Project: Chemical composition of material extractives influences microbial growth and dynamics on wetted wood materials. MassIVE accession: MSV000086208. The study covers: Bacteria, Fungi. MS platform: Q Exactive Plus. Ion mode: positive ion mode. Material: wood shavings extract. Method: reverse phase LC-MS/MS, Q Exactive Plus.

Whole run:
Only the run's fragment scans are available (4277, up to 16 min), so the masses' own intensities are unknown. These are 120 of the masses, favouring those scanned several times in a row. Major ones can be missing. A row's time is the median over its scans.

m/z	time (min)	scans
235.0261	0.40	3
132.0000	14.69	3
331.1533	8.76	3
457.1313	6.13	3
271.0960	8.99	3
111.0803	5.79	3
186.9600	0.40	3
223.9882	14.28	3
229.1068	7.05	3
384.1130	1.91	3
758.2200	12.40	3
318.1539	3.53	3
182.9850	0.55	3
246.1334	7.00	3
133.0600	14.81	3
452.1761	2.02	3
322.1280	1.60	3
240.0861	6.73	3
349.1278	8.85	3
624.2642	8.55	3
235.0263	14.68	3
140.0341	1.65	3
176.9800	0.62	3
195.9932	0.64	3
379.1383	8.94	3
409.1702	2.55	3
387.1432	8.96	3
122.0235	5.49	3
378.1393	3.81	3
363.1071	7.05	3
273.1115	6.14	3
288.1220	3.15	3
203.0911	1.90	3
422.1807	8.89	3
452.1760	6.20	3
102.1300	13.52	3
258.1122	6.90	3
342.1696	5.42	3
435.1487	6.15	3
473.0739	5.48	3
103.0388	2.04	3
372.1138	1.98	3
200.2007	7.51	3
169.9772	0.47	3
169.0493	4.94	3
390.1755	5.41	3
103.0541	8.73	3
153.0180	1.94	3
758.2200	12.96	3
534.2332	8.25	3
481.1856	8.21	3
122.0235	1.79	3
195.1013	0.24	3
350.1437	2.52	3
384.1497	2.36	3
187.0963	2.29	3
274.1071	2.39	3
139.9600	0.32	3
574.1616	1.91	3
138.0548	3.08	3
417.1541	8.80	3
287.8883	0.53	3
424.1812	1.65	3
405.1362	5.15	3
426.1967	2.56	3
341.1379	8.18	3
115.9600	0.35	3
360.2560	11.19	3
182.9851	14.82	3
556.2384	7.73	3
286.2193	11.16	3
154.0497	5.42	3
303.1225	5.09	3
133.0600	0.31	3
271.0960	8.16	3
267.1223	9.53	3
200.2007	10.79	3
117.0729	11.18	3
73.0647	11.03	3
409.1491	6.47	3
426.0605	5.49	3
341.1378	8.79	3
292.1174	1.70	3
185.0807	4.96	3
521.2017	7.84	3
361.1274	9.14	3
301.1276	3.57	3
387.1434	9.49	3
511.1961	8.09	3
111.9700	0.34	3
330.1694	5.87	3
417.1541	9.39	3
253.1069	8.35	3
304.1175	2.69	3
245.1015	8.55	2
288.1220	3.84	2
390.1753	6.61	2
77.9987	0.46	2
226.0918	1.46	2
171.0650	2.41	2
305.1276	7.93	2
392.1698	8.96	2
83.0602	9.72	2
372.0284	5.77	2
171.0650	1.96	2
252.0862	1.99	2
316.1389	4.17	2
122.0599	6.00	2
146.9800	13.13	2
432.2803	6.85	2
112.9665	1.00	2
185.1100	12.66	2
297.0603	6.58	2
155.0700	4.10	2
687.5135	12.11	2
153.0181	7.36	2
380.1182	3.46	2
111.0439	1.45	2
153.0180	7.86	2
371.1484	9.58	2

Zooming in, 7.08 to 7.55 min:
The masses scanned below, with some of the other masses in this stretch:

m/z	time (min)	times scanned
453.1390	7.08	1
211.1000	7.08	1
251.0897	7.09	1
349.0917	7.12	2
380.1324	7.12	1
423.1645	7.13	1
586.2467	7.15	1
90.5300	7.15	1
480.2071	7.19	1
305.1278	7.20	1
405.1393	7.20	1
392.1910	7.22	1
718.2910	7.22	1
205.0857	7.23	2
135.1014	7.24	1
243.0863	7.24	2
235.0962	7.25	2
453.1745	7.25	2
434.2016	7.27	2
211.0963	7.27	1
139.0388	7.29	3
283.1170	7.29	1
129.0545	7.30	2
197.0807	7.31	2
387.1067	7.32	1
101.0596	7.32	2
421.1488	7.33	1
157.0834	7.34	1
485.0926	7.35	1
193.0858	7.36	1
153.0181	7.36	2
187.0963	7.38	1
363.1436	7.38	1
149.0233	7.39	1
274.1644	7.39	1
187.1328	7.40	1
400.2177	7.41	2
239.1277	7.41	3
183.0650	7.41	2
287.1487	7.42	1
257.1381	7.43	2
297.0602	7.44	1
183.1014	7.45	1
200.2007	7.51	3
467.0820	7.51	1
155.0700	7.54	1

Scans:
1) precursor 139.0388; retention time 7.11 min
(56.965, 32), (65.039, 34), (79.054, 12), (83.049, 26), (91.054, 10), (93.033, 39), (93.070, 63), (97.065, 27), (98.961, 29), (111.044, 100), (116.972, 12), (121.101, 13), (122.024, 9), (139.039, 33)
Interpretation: The ion is C7H7O3+. May be an in-source fragment. Confidence 1.00.
Annotated peaks:
- 65.039 = C5H5+
- 83.049 = C5H7O+
- 93.033 = C6H5O+
- 111.044 = C6H7O2+
- 139.039 = C7H7O3+ (precursor)

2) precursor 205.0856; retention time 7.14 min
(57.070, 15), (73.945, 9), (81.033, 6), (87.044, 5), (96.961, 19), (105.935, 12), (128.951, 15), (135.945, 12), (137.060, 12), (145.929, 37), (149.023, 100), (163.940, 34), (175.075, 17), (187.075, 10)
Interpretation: Tentatively Monobutyl phthalate, CCCCOC(=O)c1ccccc1C(=O)O (C12H14O4, [M+H-H2O]+). Confidence 0.58.
Annotated peaks:
- 57.070 = C4H9+
- 81.033 = C5H5O+
- 87.044 = C4H7O2+
- 137.060 = C8H9O2+
- 149.023 = C8H5O3+
- 175.075 = C11H11O2+
- 187.075 = C12H11O2+
Possible structures for C12H14O4 [M+H-H2O]+ (probability):
- Monobutyl phthalate, CCCCOC(=O)c1ccccc1C(=O)O, p=58%
- not listed, p=42%

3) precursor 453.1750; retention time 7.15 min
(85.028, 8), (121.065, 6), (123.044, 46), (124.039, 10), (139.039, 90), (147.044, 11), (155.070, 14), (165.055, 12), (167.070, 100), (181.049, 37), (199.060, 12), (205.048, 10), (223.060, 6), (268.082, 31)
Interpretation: Likely formula C22H28O10 ([M+H]+, ion C22H29O10+). Confidence 0.74.
Annotated peaks:
- 85.028 = C4H5O2+
- 121.065 = C8H9O+
- 123.044 = C7H7O2+
- 139.039 = C7H7O3+
- 147.044 = C9H7O2+
- 155.070 = C8H11O3+
- 165.055 = C9H9O3+
- 167.070 = C9H11O3+
- 181.049 = C9H9O4+
- 199.060 = C9H11O5+
- 205.048 = C11H9O4+
- 223.060 = C11H11O5+
Possible structures for C22H28O10 [M+H]+ (probability):
- COC1=CC2(C=C(OC)C1=O)C(CO)C(c1cc(OC)c(O)c(OC)c1)OC2C(O)CO, p=10%
- COc1cc(CCCc2c(O)cc(OC3OC(CO)C(O)C(O)C3O)cc2O)ccc1O, p=4%
- not listed, p=86%

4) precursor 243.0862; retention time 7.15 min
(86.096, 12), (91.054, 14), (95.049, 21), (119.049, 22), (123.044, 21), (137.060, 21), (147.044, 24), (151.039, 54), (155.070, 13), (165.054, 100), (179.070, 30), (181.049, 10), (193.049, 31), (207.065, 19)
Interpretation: C11H15O6+ fits the precursor's mass; [M+H]+ of C11H14O6. Structure not assigned.
Annotated peaks:
- 91.054 = C7H7+
- 95.049 = C6H7O+
- 119.049 = C8H7O+
- 123.044 = C7H7O2+
- 137.060 = C8H9O2+
- 147.044 = C9H7O2+
- 151.039 = C8H7O3+
- 155.070 = C8H11O3+
- 165.054 = C9H9O3+
- 179.070 = C10H11O3+
- 181.049 = C9H9O4+
- 193.049 = C10H9O4+
- 207.065 = C11H11O4+

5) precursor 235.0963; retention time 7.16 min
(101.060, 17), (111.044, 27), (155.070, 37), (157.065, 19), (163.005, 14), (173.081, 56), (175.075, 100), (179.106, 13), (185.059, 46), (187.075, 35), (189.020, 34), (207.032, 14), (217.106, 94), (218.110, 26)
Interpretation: Likely formula C13H14O4 ([M+H]+, ion C13H15O4+). Confidence 0.81.
Annotated peaks:
- 101.060 = C5H9O2+
- 111.044 = C6H7O2+
- 155.070 = C8H11O3+
- 157.065 = C11H9O+
- 175.075 = C11H11O2+
- 179.106 = C11H15O2+
- 185.059 = C12H9O2+
- 187.075 = C12H11O2+

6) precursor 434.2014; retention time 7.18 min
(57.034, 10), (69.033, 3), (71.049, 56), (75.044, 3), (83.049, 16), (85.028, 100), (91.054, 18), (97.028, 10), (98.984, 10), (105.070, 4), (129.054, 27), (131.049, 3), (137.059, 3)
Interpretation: Likely formula C19H28O10 ([M+NH4]+, ion C19H32NO10+). Confidence 0.95.
Annotated peaks:
- 57.034 = C3H5O+
- 71.049 = C4H7O+
- 83.049 = C5H7O+
- 85.028 = C4H5O2+
- 91.054 = C7H7+
- 97.028 = C5H5O2+
- 129.054 = C6H9O3+
Possible structures for C19H28O10 [M+NH4]+ (probability):
- hydrangeifolin I, CC1OC(OCC2OC(OCc3ccccc3)C(O)C(O)C2O)C(O)C(O)C1O, p=15%
- CC1OC(OC2C(OCc3ccccc3)OC(CO)C(O)C2O)C(O)C(O)C1O, p=12%
- not listed, p=73%

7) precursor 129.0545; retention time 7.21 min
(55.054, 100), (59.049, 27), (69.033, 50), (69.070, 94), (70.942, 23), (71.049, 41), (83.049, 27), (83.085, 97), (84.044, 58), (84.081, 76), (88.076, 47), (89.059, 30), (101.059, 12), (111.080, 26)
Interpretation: Losses from the precursor: CO to 101.059, CH2O2 to 83.049, C2H4O2 to 69.033, C2H2O3 to 55.054. By mass alone: 101.059 C5H9O2+, 89.059 C4H9O2+, 84.044 C4H6NO+, 83.049 C5H7O+, 71.049 C4H7O+, 69.070 C5H9+, 69.033 C4H5O+, 59.049 C3H7O+, 55.054 C4H7+. Formula: undetermined. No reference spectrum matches.

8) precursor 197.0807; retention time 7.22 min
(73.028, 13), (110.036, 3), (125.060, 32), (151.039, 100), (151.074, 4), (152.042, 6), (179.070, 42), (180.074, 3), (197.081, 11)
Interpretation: Tentatively beta-Hydroxypropiovanillone, COc1cc(C(=O)CCO)ccc1O (C10H12O4, [M+H]+). Confidence 0.58. Class: Organooxygen compounds.
Annotated peaks:
- 73.028 = C3H5O2+
- 125.060 = C7H9O2+
- 151.039 = C8H7O3+
- 179.070 = C10H11O3+
- 197.081 = C10H13O4+ (precursor)
Possible structures for C10H12O4 [M+H]+ (probability):
- beta-Hydroxypropiovanillone, COc1cc(C(=O)CCO)ccc1O, p=58%
- 3-hydroxy-1-(3-hydroxy-4-methoxyphenyl)propan-1-one, COc1ccc(C(=O)CCO)cc1O, p=3%
- not listed, p=39%

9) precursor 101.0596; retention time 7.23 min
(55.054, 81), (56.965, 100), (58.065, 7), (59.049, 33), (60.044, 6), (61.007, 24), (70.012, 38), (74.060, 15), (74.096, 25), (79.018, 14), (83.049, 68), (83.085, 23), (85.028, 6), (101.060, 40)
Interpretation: The ion is C5H9O2+. May be an in-source fragment.

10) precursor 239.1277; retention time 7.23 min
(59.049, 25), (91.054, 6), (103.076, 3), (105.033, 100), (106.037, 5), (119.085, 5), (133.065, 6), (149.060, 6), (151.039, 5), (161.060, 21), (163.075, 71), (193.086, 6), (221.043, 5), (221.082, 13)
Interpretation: Likely formula C13H18O4 ([M+H]+, ion C13H19O4+). Confidence 0.96.
Annotated peaks:
- 59.049 = C3H7O+
- 91.054 = C7H7+
- 105.033 = C7H5O+
- 119.085 = C9H11+
- 133.065 = C9H9O+
- 149.060 = C9H9O2+
- 151.039 = C8H7O3+
- 161.060 = C10H9O2+
- 163.075 = C10H11O2+
- 193.086 = C11H13O3+
Possible structures for C13H18O4 [M+H]+ (probability):
- 2-[2-(2-methoxyethoxy)ethoxy]-1-phenylethanone, COCCOCCOCC(=O)c1ccccc1, p=14%
- 1-(2-hydroxypropoxy)propan-2-yl benzoate, CC(O)COCC(C)OC(=O)c1ccccc1, p=9%
- not listed, p=77%

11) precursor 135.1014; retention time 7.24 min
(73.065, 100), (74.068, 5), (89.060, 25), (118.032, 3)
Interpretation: The ion is C6H15O3+. Confidence 1.00.
Annotated peaks:
- 73.065 = C4H9O+
- 89.060 = C4H9O2+

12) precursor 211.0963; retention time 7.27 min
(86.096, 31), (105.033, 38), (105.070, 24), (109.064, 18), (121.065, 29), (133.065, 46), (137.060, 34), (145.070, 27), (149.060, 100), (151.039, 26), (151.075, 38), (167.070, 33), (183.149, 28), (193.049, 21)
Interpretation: Losses from the precursor: C2H4O2 to 151.075. By mass alone: 151.075 C9H11O2+, 137.060 C8H9O2+, 121.065 C8H9O+, 109.064 C7H9O+, 105.070 C8H9+. Formula: undetermined. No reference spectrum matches.

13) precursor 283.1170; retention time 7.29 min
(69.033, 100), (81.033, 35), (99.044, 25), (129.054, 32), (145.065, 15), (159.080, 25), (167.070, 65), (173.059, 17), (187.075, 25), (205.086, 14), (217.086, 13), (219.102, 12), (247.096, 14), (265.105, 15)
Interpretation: Likely formula C14H18O6 ([M+H]+, ion C14H19O6+). Confidence 0.87.
Annotated peaks:
- 69.033 = C4H5O+
- 81.033 = C5H5O+
- 99.044 = C5H7O2+
- 129.054 = C6H9O3+
- 145.065 = C10H9O+
- 159.080 = C11H11O+
- 167.070 = C9H11O3+
- 173.059 = C11H9O2+
- 187.075 = C12H11O2+
- 205.086 = C12H13O3+
- 217.086 = C13H13O3+
- 219.102 = C13H15O3+
- 247.096 = C14H15O4+
Possible structures for C14H18O6 [M+H]+ (probability):
- COc1cc(C2OCC3C(O)OCC23)cc(OC)c1O, p=43%
- not listed, p=57%

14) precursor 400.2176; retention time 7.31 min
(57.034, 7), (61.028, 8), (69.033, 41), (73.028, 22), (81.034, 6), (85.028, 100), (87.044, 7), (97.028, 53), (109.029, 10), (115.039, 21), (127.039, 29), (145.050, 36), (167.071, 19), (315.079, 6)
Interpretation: Likely formula C16H30O10 ([M+NH4]+, ion C16H34NO10+). Confidence 0.95. Class: Fatty Acyls.
Annotated peaks:
- 57.034 = C3H5O+
- 61.028 = C2H5O2+
- 69.033 = C4H5O+
- 73.028 = C3H5O2+
- 81.034 = C5H5O+
- 85.028 = C4H5O2+
- 87.044 = C4H7O2+
- 97.028 = C5H5O2+
- 109.029 = C6H5O2+
- 115.039 = C5H7O3+
- 127.039 = C6H7O3+
- 145.050 = C6H9O4+
- 167.071 = C9H11O3+
Possible structures for C16H30O10 [M+NH4]+ (probability):
- CC(C)CCOC1OC(COC2OCC(O)C(O)C2O)C(O)C(O)C1O, p=10%
- CCCCCOC1OC(COC2OCC(O)C(O)C2O)C(O)C(O)C1O (in silico), p=8%
- not listed, p=82%

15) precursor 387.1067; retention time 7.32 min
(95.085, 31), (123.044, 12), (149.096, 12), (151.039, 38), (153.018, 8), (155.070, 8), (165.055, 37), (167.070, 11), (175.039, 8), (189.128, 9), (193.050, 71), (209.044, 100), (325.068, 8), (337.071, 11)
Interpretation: Likely formula C20H18O8 ([M+H]+, ion C20H19O8+). Confidence 0.72.
Annotated peaks:
- 95.085 = C7H11+
- 123.044 = C7H7O2+
- 149.096 = C10H13O+
- 151.039 = C8H7O3+
- 153.018 = C7H5O4+
- 155.070 = C8H11O3+
- 165.055 = C9H9O3+
- 167.070 = C9H11O3+
- 175.039 = C10H7O3+
- 193.050 = C10H9O4+
- 209.044 = C10H9O5+
- 337.071 = C19H13O6+

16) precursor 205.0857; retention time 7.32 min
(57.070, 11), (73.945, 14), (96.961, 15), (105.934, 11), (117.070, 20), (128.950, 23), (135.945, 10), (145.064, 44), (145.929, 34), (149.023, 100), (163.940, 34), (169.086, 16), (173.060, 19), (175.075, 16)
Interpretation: The ion is C12H13O3+. Confidence 0.99.
Annotated peaks:
- 57.070 = C4H9+
- 117.070 = C9H9+
- 145.064 = C10H9O+
- 149.023 = C8H5O3+
- 173.060 = C11H9O2+
- 175.075 = C11H11O2+
Possible structures (probability):
- Monobutyl phthalate, CCCCOC(=O)c1ccccc1C(=O)O as [M+H-H2O]+, p=8%
- methyl 2,3-dimethyl-1-benzofuran-4-carboxylate, COC(=O)c1cccc2oc(C)c(C)c12 as [M+H]+, p=5%
- Diethyl phthalate, CCOC(=O)c1ccccc1C(=O)OCC as [M+H-H2O]+, p=4%
- not listed, p=83%

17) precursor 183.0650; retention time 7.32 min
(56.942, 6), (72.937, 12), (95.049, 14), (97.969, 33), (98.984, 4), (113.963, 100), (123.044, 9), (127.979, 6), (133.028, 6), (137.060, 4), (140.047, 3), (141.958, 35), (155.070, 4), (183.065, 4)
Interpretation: Likely formula C9H10O4 ([M+H]+, ion C9H11O4+). Some main peaks are unassigned, so the spectrum may be mixed.

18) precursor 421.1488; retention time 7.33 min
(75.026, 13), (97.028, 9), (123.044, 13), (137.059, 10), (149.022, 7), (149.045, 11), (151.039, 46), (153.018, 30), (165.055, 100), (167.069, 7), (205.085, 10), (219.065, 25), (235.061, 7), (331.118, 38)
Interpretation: Ion formula probably C21H25O9+. Confidence 0.84.
Annotated peaks:
- 97.028 = C5H5O2+
- 123.044 = C7H7O2+
- 137.059 = C8H9O2+
- 149.022 = C8H5O3+
- 149.045 = C5H9O5+
- 151.039 = C8H7O3+
- 153.018 = C7H5O4+
- 165.055 = C9H9O3+
- 167.069 = C9H11O3+
- 205.085 = C12H13O3+
- 219.065 = C12H11O4+
- 331.118 = C18H19O6+

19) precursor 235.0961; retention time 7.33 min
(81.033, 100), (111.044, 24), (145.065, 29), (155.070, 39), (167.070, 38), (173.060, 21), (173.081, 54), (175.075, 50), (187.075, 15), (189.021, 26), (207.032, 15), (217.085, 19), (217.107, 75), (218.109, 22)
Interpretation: Likely formula C13H14O4 ([M+H]+, ion C13H15O4+). Confidence 0.80.
Annotated peaks:
- 81.033 = C5H5O+
- 111.044 = C6H7O2+
- 145.065 = C10H9O+
- 155.070 = C8H11O3+
- 167.070 = C9H11O3+
- 173.060 = C11H9O2+
- 175.075 = C11H11O2+
- 187.075 = C12H11O2+
- 217.085 = C13H13O3+

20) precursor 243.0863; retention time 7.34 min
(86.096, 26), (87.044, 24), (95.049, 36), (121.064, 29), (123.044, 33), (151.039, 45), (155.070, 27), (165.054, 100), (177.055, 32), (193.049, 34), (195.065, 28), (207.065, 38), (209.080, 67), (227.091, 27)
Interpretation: Ion C11H15O6+; neutral C11H14O6, RDBE 5; structure open.
Annotated peaks:
- 87.044 = C4H7O2+
- 95.049 = C6H7O+
- 121.064 = C8H9O+
- 123.044 = C7H7O2+
- 151.039 = C8H7O3+
- 155.070 = C8H11O3+
- 165.054 = C9H9O3+
- 177.055 = C10H9O3+
- 193.049 = C10H9O4+
- 195.065 = C10H11O4+
- 207.065 = C11H11O4+

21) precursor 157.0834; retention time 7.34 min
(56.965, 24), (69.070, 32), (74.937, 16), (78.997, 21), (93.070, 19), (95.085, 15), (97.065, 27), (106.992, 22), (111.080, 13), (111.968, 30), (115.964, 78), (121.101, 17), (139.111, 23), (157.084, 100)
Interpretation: Ion formula probably C6H14NaO3+. Another ion of the same compound would help confirm this. Some main peaks are unassigned, so the spectrum may be mixed.

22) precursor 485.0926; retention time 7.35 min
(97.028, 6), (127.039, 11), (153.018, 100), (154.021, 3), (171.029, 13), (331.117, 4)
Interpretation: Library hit: [3,4,5-trihydroxy-6-(3,4,5-trihydroxybenzoyl)oxyoxan-2-yl]methyl 3,4,5-trihydroxybenzoate; C20H20O14; [M+H]+; O=C(OCC1OC(OC(=O)c2cc(O)c(O)c(O)c2)C(O)C(O)C1O)c1cc(O)c(O)c(O)c1. No standard was run, so an isomer is possible.
Annotated peaks:
- 97.028 = C5H5O2+
- 127.039 = C6H7O3+
- 153.018 = C7H5O4+
- 171.029 = C7H7O5+

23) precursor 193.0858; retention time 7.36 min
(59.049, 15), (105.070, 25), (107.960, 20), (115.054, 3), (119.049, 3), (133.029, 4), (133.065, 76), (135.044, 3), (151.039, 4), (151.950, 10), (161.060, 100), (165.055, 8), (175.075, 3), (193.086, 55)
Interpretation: The ion is C11H13O3+. Confidence 1.00.
Annotated peaks:
- 59.049 = C3H7O+
- 105.070 = C8H9+
- 133.029 = C8H5O2+
- 133.065 = C9H9O+
- 161.060 = C10H9O2+
- 165.055 = C9H9O3+
- 193.086 = C11H13O3+ (precursor)

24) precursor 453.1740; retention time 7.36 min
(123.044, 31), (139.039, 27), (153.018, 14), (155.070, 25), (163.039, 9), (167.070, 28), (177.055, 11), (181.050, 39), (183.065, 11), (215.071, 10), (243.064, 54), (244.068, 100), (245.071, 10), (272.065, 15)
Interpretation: By mass alone: 155.070 C8H11O3+, 139.039 C7H7O3+, 123.044 C7H7O2+. Tentative formulas, best first: C16H30N4O9P+ 0.24. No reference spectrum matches.

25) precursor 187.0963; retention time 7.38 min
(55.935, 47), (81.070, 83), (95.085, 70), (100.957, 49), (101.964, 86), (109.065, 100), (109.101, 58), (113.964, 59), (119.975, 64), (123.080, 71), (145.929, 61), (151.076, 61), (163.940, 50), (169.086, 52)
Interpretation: The ion is C9H15O4+. Some main peaks are unassigned, so the spectrum may be mixed.

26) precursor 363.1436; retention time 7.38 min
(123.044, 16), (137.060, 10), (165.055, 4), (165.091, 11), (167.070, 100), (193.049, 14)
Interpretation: The ion is C19H23O7+. Confidence 1.00.
Annotated peaks:
- 123.044 = C7H7O2+
- 137.060 = C8H9O2+
- 165.055 = C9H9O3+
- 165.091 = C10H13O2+
- 167.070 = C9H11O3+
- 193.049 = C10H9O4+

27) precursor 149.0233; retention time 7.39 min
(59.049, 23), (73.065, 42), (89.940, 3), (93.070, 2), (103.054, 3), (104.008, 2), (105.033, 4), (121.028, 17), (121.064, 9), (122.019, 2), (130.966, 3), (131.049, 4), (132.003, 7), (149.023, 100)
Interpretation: The ion is C8H5O3+. A better scan would help confirm this.

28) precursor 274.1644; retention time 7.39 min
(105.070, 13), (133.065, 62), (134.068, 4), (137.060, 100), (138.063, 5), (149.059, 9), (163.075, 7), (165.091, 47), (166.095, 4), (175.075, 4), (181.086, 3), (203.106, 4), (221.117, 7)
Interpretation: The ion is C13H24NO5+. Confidence 0.99.
Annotated peaks:
- 105.070 = C8H9+
- 133.065 = C9H9O+
- 137.060 = C8H9O2+
- 149.059 = C9H9O2+
- 163.075 = C10H11O2+
- 165.091 = C10H13O2+
- 175.075 = C11H11O2+
- 203.106 = C13H15O2+
- 221.117 = C13H17O3+

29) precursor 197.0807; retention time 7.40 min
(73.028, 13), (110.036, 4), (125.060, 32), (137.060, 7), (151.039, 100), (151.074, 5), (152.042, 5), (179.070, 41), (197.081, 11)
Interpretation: [M+H]+ of C10H12O4; a weak lead is beta-Hydroxypropiovanillone, COc1cc(C(=O)CCO)ccc1O or something close to it. Confidence 0.52.
Annotated peaks:
- 73.028 = C3H5O2+
- 125.060 = C7H9O2+
- 137.060 = C8H9O2+
- 151.039 = C8H7O3+
- 151.074 = C9H11O2+
- 179.070 = C10H11O3+
- 197.081 = C10H13O4+ (precursor)
Possible structures for C10H12O4 [M+H]+ (probability):
- beta-Hydroxypropiovanillone, COc1cc(C(=O)CCO)ccc1O, p=35%
- 3-hydroxy-1-(3-hydroxy-4-methoxyphenyl)propan-1-one, COc1ccc(C(=O)CCO)cc1O, p=3%
- not listed, p=62%

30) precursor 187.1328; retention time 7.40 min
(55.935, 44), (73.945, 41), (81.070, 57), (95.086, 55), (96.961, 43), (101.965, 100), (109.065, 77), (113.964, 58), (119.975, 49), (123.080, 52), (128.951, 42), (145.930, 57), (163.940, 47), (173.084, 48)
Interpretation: Ion formula probably C10H19O3+. Some main peaks are unassigned, so the spectrum may be mixed.

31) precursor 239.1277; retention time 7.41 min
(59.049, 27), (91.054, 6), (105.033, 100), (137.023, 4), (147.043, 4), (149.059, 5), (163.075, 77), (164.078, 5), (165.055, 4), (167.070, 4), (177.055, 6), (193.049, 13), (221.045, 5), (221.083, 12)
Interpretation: Likely formula C13H18O4 ([M+H]+, ion C13H19O4+). Confidence 0.94.
Annotated peaks:
- 59.049 = C3H7O+
- 91.054 = C7H7+
- 105.033 = C7H5O+
- 149.059 = C9H9O2+
- 163.075 = C10H11O2+
- 167.070 = C9H11O3+
- 177.055 = C10H9O3+
Possible structures for C13H18O4 [M+H]+ (probability):
- 2-[2-(2-methoxyethoxy)ethoxy]-1-phenylethanone, COCCOCCOCC(=O)c1ccccc1, p=14%
- 1-(2-hydroxypropoxy)propan-2-yl benzoate, CC(O)COCC(C)OC(=O)c1ccccc1, p=9%
- not listed, p=77%

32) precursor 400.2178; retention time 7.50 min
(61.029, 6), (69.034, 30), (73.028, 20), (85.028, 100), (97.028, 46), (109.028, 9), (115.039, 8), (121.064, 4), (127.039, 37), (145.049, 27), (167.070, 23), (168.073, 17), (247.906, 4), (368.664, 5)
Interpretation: Likely formula C16H30O10 ([M+NH4]+, ion C16H34NO10+). Confidence 0.94.
Annotated peaks:
- 61.029 = C2H5O2+
- 69.034 = C4H5O+
- 73.028 = C3H5O2+
- 85.028 = C4H5O2+
- 97.028 = C5H5O2+
- 109.028 = C6H5O2+
- 115.039 = C5H7O3+
- 121.064 = C8H9O+
- 127.039 = C6H7O3+
- 145.049 = C6H9O4+
- 167.070 = C9H11O3+
Possible structures for C16H30O10 [M+NH4]+ (probability):
- CC(C)CCOC1OC(COC2OCC(O)C(O)C2O)C(O)C(O)C1O, p=10%
- CCCCCOC1OC(COC2OCC(O)C(O)C2O)C(O)C(O)C1O (in silico), p=8%
- not listed, p=82%

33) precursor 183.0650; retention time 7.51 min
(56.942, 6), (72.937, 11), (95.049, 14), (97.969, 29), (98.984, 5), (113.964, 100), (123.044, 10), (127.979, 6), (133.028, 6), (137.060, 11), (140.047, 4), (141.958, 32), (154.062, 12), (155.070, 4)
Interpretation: Likely formula C9H10O4 ([M+H]+, ion C9H11O4+). Some main peaks are unassigned, so the spectrum may be mixed.

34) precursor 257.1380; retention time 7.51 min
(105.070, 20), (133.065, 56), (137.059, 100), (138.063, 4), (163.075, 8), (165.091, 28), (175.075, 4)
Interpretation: Tentatively 2-[4-(3-Hydroxypropyl)-2-methoxyphenoxy]-1,3-propanediol, COc1cc(CCCO)ccc1OC(CO)CO (C13H20O5, [M+H]+). Confidence 0.65. Class: Phenol ethers.
Annotated peaks:
- 105.070 = C8H9+
- 133.065 = C9H9O+
- 137.059 = C8H9O2+
- 163.075 = C10H11O2+
- 165.091 = C10H13O2+
- 175.075 = C11H11O2+
Possible structures for C13H20O5 [M+H]+ (probability):
- 2-[4-(3-Hydroxypropyl)-2-methoxyphenoxy]-1,3-propanediol, COc1cc(CCCO)ccc1OC(CO)CO, p=65%
- not listed, p=35%

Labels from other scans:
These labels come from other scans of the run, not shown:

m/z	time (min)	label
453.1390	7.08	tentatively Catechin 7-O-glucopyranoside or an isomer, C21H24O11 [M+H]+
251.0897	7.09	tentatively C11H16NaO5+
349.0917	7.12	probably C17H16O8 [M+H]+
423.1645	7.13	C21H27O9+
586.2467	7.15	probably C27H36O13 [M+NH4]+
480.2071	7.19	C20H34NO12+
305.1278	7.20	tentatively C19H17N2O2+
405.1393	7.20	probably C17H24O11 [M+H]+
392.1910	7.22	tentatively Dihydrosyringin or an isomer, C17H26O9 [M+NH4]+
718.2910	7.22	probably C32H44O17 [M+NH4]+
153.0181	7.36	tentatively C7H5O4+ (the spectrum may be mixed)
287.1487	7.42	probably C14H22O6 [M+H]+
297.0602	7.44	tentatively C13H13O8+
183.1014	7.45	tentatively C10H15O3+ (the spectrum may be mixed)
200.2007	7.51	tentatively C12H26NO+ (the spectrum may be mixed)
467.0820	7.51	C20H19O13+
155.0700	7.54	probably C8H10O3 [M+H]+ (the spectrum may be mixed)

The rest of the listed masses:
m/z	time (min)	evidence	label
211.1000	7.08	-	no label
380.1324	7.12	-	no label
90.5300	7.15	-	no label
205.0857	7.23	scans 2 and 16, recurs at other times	tentatively Monobutyl phthalate, C12H14O4 [M+H-H2O]+, usually a lab contaminant (perhaps background, or a peak's tail)
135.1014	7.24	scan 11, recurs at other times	C6H15O3+ (perhaps background, or a peak's tail)
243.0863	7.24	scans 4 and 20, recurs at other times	probably C11H14O6 [M+H]+ (perhaps background, or a peak's tail)
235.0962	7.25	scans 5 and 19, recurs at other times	probably C13H14O4 [M+H]+ (perhaps background, or a peak's tail)
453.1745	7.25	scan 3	probably C22H28O10 [M+H]+
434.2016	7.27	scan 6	probably C19H28O10 [M+NH4]+
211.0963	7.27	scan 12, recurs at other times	no label (perhaps background, or a peak's tail)
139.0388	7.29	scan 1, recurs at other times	C7H7O3+ (perhaps background, or a peak's tail)
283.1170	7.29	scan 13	probably C14H18O6 [M+H]+
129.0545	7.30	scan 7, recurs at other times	no label (perhaps background, or a peak's tail)
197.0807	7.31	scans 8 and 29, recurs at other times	tentatively beta-Hydroxypropiovanillone, C10H12O4 [M+H]+ (perhaps background, or a peak's tail)
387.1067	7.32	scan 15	probably C20H18O8 [M+H]+
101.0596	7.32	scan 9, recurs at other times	probably C5H9O2+ (perhaps background, or a peak's tail)
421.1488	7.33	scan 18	tentatively C21H25O9+
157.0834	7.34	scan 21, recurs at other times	tentatively C6H14NaO3+ (the spectrum may be mixed) (perhaps background, or a peak's tail)
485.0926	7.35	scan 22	putatively [3,4,5-trihydroxy-6-(3,4,5-trihydroxybenzoyl)oxyoxan-2-yl]methyl 3,4,5-trihydroxybenzoate or an isomer, C20H20O14 [M+H]+
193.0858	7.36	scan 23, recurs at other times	C11H13O3+ (perhaps background, or a peak's tail)
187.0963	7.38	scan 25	probably C9H15O4+ (the spectrum may be mixed)
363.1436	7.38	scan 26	C19H23O7+
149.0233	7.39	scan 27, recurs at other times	probably C8H5O3+ (perhaps background, or a peak's tail)
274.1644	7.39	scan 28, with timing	probably [M+NH4]+ of the molecule that gives 257.1381 (C13H20O5)
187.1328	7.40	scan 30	tentatively C10H19O3+ (the spectrum may be mixed)
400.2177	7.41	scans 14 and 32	probably C16H30O10 [M+NH4]+
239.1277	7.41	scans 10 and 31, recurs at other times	probably C13H18O4 [M+H]+ (perhaps background, or a peak's tail)
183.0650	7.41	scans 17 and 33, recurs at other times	probably C9H10O4 [M+H]+ (the spectrum may be mixed) (perhaps background, or a peak's tail)
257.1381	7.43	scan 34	tentatively 2-[4-(3-Hydroxypropyl)-2-methoxyphenoxy]-1,3-propanediol, C13H20O5 [M+H]+

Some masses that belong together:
- At 7.43 min, 2 masses probably come from one molecule, tentatively 2-[4-(3-Hydroxypropyl)-2-methoxyphenoxy]-1,3-propanediol (C13H20O5): 257.1381 [M+H]+ and 274.1644 [M+NH4]+.